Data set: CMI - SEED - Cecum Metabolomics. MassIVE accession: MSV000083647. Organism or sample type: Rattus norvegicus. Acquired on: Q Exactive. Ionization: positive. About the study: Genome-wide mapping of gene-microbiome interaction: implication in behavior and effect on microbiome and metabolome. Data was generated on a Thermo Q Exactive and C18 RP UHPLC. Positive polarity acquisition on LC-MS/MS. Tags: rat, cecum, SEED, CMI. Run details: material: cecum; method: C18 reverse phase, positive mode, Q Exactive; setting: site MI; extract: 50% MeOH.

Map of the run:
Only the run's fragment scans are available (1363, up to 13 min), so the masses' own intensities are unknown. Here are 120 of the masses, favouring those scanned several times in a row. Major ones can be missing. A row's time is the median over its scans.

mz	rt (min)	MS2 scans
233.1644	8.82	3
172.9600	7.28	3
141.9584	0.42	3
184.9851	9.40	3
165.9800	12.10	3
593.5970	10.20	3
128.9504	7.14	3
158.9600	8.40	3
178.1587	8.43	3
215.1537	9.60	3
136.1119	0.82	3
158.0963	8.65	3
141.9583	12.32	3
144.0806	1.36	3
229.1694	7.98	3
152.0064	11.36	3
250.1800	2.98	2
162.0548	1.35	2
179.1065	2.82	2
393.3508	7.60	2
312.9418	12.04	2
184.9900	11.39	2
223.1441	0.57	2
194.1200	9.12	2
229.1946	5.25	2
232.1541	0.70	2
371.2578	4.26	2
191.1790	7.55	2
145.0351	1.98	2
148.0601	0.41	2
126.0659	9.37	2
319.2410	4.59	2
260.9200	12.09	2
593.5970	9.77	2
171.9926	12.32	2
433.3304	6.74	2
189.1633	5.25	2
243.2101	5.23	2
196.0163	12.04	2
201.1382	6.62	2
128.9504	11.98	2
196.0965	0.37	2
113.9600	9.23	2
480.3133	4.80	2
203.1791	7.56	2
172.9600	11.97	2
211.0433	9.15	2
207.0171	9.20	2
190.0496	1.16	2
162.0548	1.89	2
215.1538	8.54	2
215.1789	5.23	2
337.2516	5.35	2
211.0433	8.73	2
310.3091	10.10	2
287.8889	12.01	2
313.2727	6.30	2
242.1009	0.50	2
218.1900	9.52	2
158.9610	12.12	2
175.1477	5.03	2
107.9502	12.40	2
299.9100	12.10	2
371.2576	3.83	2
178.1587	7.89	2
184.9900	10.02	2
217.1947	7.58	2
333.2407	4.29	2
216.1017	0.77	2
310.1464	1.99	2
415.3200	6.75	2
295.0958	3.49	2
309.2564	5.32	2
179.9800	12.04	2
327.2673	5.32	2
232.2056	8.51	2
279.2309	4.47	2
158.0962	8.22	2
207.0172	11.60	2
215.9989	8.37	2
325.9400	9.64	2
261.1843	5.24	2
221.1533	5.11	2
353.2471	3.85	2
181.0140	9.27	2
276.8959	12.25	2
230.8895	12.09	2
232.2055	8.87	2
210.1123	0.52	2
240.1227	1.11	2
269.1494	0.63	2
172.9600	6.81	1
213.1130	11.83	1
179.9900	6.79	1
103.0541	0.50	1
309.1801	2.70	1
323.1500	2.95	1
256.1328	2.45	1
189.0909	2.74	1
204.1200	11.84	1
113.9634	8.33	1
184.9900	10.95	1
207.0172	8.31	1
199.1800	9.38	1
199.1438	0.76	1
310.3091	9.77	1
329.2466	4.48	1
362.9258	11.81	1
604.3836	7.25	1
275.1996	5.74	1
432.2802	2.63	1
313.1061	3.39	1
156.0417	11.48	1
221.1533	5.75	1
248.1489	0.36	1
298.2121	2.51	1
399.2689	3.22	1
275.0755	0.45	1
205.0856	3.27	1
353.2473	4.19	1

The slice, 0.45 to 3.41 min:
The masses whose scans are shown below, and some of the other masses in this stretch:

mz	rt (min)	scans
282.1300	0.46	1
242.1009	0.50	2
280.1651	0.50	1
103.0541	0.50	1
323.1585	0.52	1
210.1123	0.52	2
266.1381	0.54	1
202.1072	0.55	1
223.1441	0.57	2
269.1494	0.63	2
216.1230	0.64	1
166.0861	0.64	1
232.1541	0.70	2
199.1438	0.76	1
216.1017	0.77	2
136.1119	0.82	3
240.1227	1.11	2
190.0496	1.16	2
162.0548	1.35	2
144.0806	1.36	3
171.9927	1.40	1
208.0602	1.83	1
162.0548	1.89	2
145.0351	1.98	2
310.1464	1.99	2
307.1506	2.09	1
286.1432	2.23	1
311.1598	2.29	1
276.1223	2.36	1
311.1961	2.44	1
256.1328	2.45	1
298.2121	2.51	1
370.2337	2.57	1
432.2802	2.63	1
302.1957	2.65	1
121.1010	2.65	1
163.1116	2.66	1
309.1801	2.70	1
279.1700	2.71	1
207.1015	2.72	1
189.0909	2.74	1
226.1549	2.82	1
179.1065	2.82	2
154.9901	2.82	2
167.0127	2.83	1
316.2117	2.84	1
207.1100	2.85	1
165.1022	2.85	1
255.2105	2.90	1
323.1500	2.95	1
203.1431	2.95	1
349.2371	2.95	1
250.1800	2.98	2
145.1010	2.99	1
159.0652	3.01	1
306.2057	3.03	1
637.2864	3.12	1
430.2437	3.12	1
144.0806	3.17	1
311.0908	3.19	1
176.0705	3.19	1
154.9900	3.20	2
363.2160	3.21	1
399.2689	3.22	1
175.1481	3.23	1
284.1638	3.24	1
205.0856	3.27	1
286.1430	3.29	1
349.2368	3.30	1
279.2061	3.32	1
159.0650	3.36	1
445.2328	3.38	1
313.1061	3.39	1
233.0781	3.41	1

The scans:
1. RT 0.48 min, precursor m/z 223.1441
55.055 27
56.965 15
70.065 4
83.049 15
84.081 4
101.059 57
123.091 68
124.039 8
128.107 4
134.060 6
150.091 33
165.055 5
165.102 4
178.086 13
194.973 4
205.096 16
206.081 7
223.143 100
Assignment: Composition C12H19N2O2+; not identified further. This scan alone may not settle the call.
Fragment ions: 55.055 = C4H7+ loss of C8H12N2O2; 70.065 = C4H8N+ loss of C8H11NO2; 83.049 = C5H7O+ loss of C7H12N2O; 84.081 = C5H10N+ loss of C7H9NO2; 101.059 = C5H9O2+ loss of C7H10N2; 123.091 = C7H11N2+ loss of C5H8O2; 124.039 = C6H6NO2+ loss of C6H13N; 128.107 = C7H14NO+ loss of C5H5NO; 134.060 = C8H8NO+ loss of C4H11NO; 150.091 = C9H12NO+ loss of C3H7NO; 165.102 = C9H13N2O+ loss of C3H6O; 178.086 = C10H12NO2+ loss of C2H7N; 223.143 = C12H19N2O2+ precursor

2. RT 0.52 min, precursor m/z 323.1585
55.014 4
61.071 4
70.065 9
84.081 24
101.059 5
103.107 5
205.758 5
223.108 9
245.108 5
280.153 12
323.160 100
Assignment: Tentative formulas, best first: C16H23N2O5+ 0.18. Neutral losses: HNCO to 280.153. Small ions: 101.059 C5H9O2+, 84.081 C5H10N+, 70.065 C4H8N+.

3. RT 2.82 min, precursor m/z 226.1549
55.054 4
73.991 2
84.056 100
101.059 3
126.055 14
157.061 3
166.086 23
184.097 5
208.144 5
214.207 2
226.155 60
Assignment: Tentative formulas, best first: C11H20N3O2+ 0.87. The first would be C11H19N3O2 as [M+H]+. If C11H20N3O2+: assigned product ions: 208.144 C11H18N3O+, 166.086 C9H12NO2+, 126.055 C6H8NO2+, 84.056 C3H6N3+.

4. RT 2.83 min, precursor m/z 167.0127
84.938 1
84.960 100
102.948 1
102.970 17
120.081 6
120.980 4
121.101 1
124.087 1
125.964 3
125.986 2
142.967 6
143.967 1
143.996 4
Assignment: Reads as calcium adduct ion (CaC5H7N2O2+).

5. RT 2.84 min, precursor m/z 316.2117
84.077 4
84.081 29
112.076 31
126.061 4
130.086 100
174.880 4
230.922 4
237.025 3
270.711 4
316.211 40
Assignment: Tentative composition C16H30NO5+.
Fragment ions: 84.081 = C5H10N+; 112.076 = C6H10NO+; 130.086 = C6H12NO2+ loss of C10H18O3; 316.211 = C16H30NO5+ precursor

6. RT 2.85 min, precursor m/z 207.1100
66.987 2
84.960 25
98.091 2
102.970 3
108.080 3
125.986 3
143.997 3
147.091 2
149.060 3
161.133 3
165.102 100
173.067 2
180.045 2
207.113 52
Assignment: C11H15N2O2+; most likely C11H14N2O2 as [M+H]+. No structure assigned.
Fragment ions: 165.102 = C9H13N2O+ loss of C2H2O; 207.113 = C11H15N2O2+ precursor

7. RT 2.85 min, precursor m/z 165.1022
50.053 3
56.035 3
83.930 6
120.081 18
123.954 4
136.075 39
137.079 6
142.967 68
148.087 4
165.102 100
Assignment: Tentative composition C9H13N2O+.

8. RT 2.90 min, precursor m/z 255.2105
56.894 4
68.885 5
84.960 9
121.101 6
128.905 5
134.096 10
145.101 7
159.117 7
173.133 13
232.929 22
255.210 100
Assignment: Composition C19H27+; not identified further.

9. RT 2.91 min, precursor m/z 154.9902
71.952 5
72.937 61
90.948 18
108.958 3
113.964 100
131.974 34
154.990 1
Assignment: Reads as inorganic or metal-containing ion.

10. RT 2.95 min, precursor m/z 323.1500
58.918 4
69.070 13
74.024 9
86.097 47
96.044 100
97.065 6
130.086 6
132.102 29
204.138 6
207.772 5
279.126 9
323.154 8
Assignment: Tentative formulas, best first: C18H19N4O2+ 0.56. The first would be C18H18N4O2 as [M+H]+. If C18H19N4O2+: fragment formulas: 130.086 C6H12NO2+, 97.065 C6H9O+, 96.044 C5H6NO+, 86.097 C5H12N+, 74.024 C2H4NO2+, 69.070 C5H9+.

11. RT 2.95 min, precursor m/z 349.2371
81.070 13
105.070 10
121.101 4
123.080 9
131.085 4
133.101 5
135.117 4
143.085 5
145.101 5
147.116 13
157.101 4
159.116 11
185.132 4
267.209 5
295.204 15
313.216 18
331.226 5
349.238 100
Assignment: Tentatively Alfadolone, CC12CC(=O)C3C(CCC4CC(O)CCC43C)C1CCC2C(=O)CO or a related isomer (C21H32O4, [M+H]+).
Fragment ions: 81.070 = C6H9+; 105.070 = C8H9+; 121.101 = C9H13+; 123.080 = C8H11O+; 131.085 = C10H11+; 133.101 = C10H13+; 135.117 = C10H15+; 143.085 = C11H11+; 145.101 = C11H13+; 147.116 = C11H15+; 157.101 = C12H13+ loss of C9H20O4; 159.116 = C12H15+ loss of C9H18O4; 185.132 = C14H17+ loss of C7H16O4; 267.209 = C20H27+; 295.204 = C21H27O+ loss of 3 H2O; 313.216 = C21H29O2+ loss of 2 H2O; 331.226 = C21H31O3+ loss of H2O; 349.238 = C21H33O4+ precursor
Possible structures for C21H32O4 [M+H]+ (probability): Alfadolone, CC12CC(=O)C3C(CCC4CC(O)CCC43C)C1CCC2C(=O)CO: 45%; CC(=O)C1(O)CCC2C3CCC4CC(O)CCC4(C)C3C(=O)CC21C: 20%; CC(=O)C1CCC2C3CCC4CC(O)C(O)CC4(C)C3C(=O)CC12C: 7%; not listed: 28%

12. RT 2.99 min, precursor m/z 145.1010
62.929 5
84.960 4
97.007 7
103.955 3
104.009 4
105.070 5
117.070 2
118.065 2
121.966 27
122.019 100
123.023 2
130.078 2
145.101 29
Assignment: Composition C11H13+; not identified further. This scan alone may not settle the call. Much of the strong signal is not assigned to this ion.

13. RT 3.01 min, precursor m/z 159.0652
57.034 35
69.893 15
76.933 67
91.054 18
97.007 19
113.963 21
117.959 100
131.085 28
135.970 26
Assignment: Reads as inorganic or metal-containing ion. This scan alone may not settle the call.

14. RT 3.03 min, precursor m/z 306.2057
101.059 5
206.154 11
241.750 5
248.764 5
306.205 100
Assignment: C18H28NO3+; most likely C18H27NO3 as [M+H]+. No structure assigned.
Fragment ions: 101.059 = C5H9O2+; 206.154 = C13H20NO+ loss of C5H8O2; 306.205 = C18H28NO3+ precursor

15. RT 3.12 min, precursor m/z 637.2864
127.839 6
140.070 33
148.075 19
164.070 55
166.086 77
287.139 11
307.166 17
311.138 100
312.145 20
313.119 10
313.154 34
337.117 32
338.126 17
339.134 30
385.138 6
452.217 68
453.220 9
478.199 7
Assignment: Tentative composition C33H41N4O9+. This scan alone may not settle the call.
Fragment ions: 140.070 = C7H10NO2+; 148.075 = C9H10NO+; 164.070 = C9H10NO2+; 166.086 = C9H12NO2+; 287.139 = C16H19N2O3+; 307.166 = C16H23N2O4+; 311.138 = C18H19N2O3+; 312.145 = C15H22NO6+; 313.154 = C18H21N2O3+; 337.117 = C19H17N2O4+; 338.126 = C19H18N2O4+•; 339.134 = C19H19N2O4+; 385.138 = C20H21N2O6+; 452.217 = C25H30N3O5+ loss of C8H11NO4; 478.199 = C31H28NO4+

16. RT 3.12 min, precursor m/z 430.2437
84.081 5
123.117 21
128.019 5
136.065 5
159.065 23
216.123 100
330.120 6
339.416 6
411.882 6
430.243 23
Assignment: Likely COC(=O)CCC(=O)OCCN1C(C)(C)CC(OC(=O)CCC(=O)OC)CC1(C)C (C21H35NO8, [M+H]+).
Fragment ions: 84.081 = C5H10N+ tetrahydropyridinium (piperidine type); 123.117 = C9H15+; 128.019 = CH6NO6+; 159.065 = C7H11O4+; 216.123 = C10H18NO4+; 430.243 = C21H36NO8+ precursor
Possible structures for C21H35NO8 [M+H]+ (probability): COC(=O)CCC(=O)OCCN1C(C)(C)CC(OC(=O)CCC(=O)OC)CC1(C)C: 75%; not listed: 25%

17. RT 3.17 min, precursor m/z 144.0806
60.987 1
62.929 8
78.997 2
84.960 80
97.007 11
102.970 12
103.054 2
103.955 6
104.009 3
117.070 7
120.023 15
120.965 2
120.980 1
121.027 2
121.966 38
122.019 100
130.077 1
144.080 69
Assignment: Composition C10H10N+; not identified further. This ion alone may not settle the call. Much of the strong signal is not assigned to this ion.

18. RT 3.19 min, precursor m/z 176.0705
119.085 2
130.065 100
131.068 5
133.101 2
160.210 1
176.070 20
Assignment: Likely Indole-3-acetic acid, O=C(O)Cc1c[nH]c2ccccc12 (C10H9NO2, [M+H]+). Class: Indoles and derivatives.
Fragment ions: 130.065 = C9H8N+ indolylmethyl (quinolinium); 176.070 = C10H10NO2+ precursor
Possible structures for C10H9NO2 [M+H]+ (probability): Indole-3-acetic acid, O=C(O)Cc1c[nH]c2ccccc12: 77%; not listed: 23%

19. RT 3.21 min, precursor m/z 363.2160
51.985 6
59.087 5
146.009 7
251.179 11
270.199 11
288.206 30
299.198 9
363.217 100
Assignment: Composition C21H31O5+; not identified further. This scan alone may not settle the call.

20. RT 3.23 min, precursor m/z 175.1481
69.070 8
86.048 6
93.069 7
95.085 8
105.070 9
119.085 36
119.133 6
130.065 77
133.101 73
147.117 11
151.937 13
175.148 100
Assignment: Composition C13H19+; not identified further.
Fragment ions: 69.070 = C5H9+ loss of C8H10; 93.069 = C7H9+ loss of C6H10; 95.085 = C7H11+ loss of C6H8; 105.070 = C8H9+ loss of C5H10; 119.085 = C9H11+ loss of C4H8; 133.101 = C10H13+ loss of C3H6; 147.117 = C11H15+ loss of C2H4; 175.148 = C13H19+ precursor

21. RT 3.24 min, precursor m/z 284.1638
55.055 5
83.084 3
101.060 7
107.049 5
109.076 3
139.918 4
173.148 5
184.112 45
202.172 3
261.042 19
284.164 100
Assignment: C18H22NO2+; most likely C18H22NO2 as [M]+. No structure assigned.
Fragment ions: 55.055 = C4H7+; 101.060 = C5H9O2+ loss of C13H13N; 107.049 = C7H7O+ loss of C11H15NO; 184.112 = C13H14N+ loss of C5H8O2; 284.164 = C18H22NO2+ precursor
Possible structures for C18H22NO2 [M]+ (probability): Cc1cc(-c2ccccc2)cc(C)[n+]1CCCCC(=O)O (in silico): 15%; not listed: 85%

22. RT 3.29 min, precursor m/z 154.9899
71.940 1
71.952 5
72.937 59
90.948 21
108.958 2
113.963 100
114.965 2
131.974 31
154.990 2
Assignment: Reads as inorganic or metal-containing ion.

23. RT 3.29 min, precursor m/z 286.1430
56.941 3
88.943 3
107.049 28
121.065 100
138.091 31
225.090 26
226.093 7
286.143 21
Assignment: Likely 3-(4-hydroxyphenyl)-N-[2-(4-hydroxyphenyl)ethyl]propanamide, O=C(CCc1ccc(O)cc1)NCCc1ccc(O)cc1 (C17H19NO3, [M+H]+). Class: Phenols.
Fragment ions: 107.049 = C7H7O+ hydroxybenzyl; 121.065 = C8H9O+ loss of C9H11NO2; 138.091 = C8H12NO+ loss of C9H8O2; 225.090 = C15H13O2+ loss of C2H7NO; 286.143 = C17H20NO3+ precursor
Possible structures for C17H19NO3 [M+H]+ (probability): 3-(4-hydroxyphenyl)-N-[2-(4-hydroxyphenyl)ethyl]propanamide, O=C(CCc1ccc(O)cc1)NCCc1ccc(O)cc1: 72%; not listed: 28%

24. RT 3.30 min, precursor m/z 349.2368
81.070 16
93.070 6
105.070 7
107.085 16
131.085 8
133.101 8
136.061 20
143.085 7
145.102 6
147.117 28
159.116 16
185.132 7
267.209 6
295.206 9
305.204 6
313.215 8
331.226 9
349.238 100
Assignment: [M+H]+ of C21H32O4; best candidate, uncertain: Alfadolone, CC12CC(=O)C3C(CCC4CC(O)CCC43C)C1CCC2C(=O)CO.
Fragment ions: 81.070 = C6H9+; 93.070 = C7H9+; 105.070 = C8H9+; 107.085 = C8H11+; 131.085 = C10H11+; 133.101 = C10H13+; 143.085 = C11H11+; 145.102 = C11H13+; 147.117 = C11H15+; 159.116 = C12H15+ loss of C9H18O4; 185.132 = C14H17+ loss of C7H16O4; 295.206 = C21H27O+ loss of 3 H2O; 313.215 = C21H29O2+ loss of 2 H2O; 331.226 = C21H31O3+ loss of H2O; 349.238 = C21H33O4+ precursor
Possible structures for C21H32O4 [M+H]+ (probability): Alfadolone, CC12CC(=O)C3C(CCC4CC(O)CCC43C)C1CCC2C(=O)CO: 53%; CC(=O)C1(O)CCC2C3CCC4CC(O)CCC4(C)C3C(=O)CC21C: 8%; not listed: 39%

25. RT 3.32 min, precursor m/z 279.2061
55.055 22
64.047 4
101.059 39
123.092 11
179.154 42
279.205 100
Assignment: Tentative composition C16H27N2O2+.
Fragment ions: 55.055 = C4H7+; 101.059 = C5H9O2+ loss of C11H18N2; 123.092 = C7H11N2+ loss of C9H16O2; 179.154 = C11H19N2+ loss of C5H8O2; 279.205 = C16H27N2O2+ precursor

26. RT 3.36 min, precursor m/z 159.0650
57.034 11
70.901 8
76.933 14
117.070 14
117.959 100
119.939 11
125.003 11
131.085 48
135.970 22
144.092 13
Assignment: Tentative composition C7H11O4+. This scan alone may not settle the call.

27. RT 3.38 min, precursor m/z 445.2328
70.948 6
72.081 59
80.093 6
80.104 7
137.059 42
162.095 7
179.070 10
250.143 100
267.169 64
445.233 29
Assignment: [M+H]+ of C24H32N2O6; best candidate, uncertain: JBIR-94, COc1cc(CCC(=O)NCCCCNC(=O)CCc2ccc(O)c(OC)c2)ccc1O. Class: Phenols.
Fragment ions: 72.081 = C4H10N+; 137.059 = C8H9O2+; 179.070 = C10H11O3+; 250.143 = C14H20NO3+ loss of C10H13NO3; 267.169 = C14H23N2O3+ loss of C10H10O3; 445.233 = C24H33N2O6+ precursor
Possible structures for C24H32N2O6 [M+H]+ (probability): JBIR-94, COc1cc(CCC(=O)NCCCCNC(=O)CCc2ccc(O)c(OC)c2)ccc1O: 69%; not listed: 31%

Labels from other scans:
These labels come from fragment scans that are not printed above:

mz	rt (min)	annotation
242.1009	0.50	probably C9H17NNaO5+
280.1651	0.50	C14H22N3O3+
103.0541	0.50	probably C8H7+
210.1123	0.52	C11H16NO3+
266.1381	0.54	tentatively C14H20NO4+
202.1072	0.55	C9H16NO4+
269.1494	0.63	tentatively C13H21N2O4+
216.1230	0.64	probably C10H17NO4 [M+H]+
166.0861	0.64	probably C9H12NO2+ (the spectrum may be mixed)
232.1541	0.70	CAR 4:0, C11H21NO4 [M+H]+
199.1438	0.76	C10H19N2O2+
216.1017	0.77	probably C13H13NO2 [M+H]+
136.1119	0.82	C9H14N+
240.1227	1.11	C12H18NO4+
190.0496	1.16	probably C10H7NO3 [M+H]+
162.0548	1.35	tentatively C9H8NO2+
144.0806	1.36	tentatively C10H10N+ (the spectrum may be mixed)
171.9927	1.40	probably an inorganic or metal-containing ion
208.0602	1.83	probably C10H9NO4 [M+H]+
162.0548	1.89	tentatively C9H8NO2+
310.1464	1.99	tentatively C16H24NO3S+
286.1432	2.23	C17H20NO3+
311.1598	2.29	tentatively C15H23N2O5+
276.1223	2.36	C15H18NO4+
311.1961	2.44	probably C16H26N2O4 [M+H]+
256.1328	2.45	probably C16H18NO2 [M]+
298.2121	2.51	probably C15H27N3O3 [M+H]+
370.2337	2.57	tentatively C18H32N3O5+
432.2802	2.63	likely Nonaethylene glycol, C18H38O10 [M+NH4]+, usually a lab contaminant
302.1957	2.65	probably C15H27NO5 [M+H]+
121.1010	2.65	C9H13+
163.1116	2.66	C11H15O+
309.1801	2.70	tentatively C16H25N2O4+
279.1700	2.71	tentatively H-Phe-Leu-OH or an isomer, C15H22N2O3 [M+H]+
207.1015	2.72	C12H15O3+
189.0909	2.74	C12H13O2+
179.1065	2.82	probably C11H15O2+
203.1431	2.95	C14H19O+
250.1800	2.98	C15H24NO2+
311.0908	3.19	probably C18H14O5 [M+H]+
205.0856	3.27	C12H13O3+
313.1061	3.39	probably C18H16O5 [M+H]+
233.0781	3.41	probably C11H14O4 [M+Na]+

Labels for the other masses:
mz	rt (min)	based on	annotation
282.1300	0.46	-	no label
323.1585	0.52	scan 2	no label
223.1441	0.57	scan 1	probably C12H19N2O2+
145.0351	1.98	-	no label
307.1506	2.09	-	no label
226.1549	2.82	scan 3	no label
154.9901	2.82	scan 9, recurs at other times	probably an inorganic or metal-containing ion (perhaps background, or a peak's tail)
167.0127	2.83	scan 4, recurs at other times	probably a calcium adduct ion (perhaps background, or a peak's tail)
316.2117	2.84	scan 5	tentatively C16H30NO5+
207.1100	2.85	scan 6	probably C11H14N2O2 [M+H]+
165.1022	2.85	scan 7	tentatively C9H13N2O+
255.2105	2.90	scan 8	probably C19H27+
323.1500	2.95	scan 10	no label
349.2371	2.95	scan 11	tentatively Alfadolone or an isomer, C21H32O4 [M+H]+
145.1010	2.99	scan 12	probably C11H13+ (the spectrum may be mixed)
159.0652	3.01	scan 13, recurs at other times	probably an inorganic or metal-containing ion (perhaps background, or a peak's tail)
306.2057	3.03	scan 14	probably C18H27NO3 [M+H]+
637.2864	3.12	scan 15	tentatively C33H41N4O9+
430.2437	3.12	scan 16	likely COC(=O)CCC(=O)OCCN1C(C)(C)CC(OC(=O)CCC(=O)OC)CC1(C)C, C21H35NO8 [M+H]+, usually a lab contaminant
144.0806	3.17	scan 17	probably C10H10N+ (the spectrum may be mixed)
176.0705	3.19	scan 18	likely Indole-3-acetic acid, C10H9NO2 [M+H]+
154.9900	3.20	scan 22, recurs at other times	probably an inorganic or metal-containing ion (perhaps background, or a peak's tail)
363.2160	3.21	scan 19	probably C21H31O5+
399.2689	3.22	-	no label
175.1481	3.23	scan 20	C13H19+
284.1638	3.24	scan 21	probably C18H22NO2 [M]+
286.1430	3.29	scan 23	likely 3-(4-hydroxyphenyl)-N-[2-(4-hydroxyphenyl)ethyl]propanamide, C17H19NO3 [M+H]+
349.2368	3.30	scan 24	tentatively Alfadolone, C21H32O4 [M+H]+
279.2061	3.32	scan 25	tentatively C16H27N2O2+
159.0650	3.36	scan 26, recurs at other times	tentatively C7H11O4+ (perhaps background, or a peak's tail)
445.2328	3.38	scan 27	tentatively JBIR-94, C24H32N2O6 [M+H]+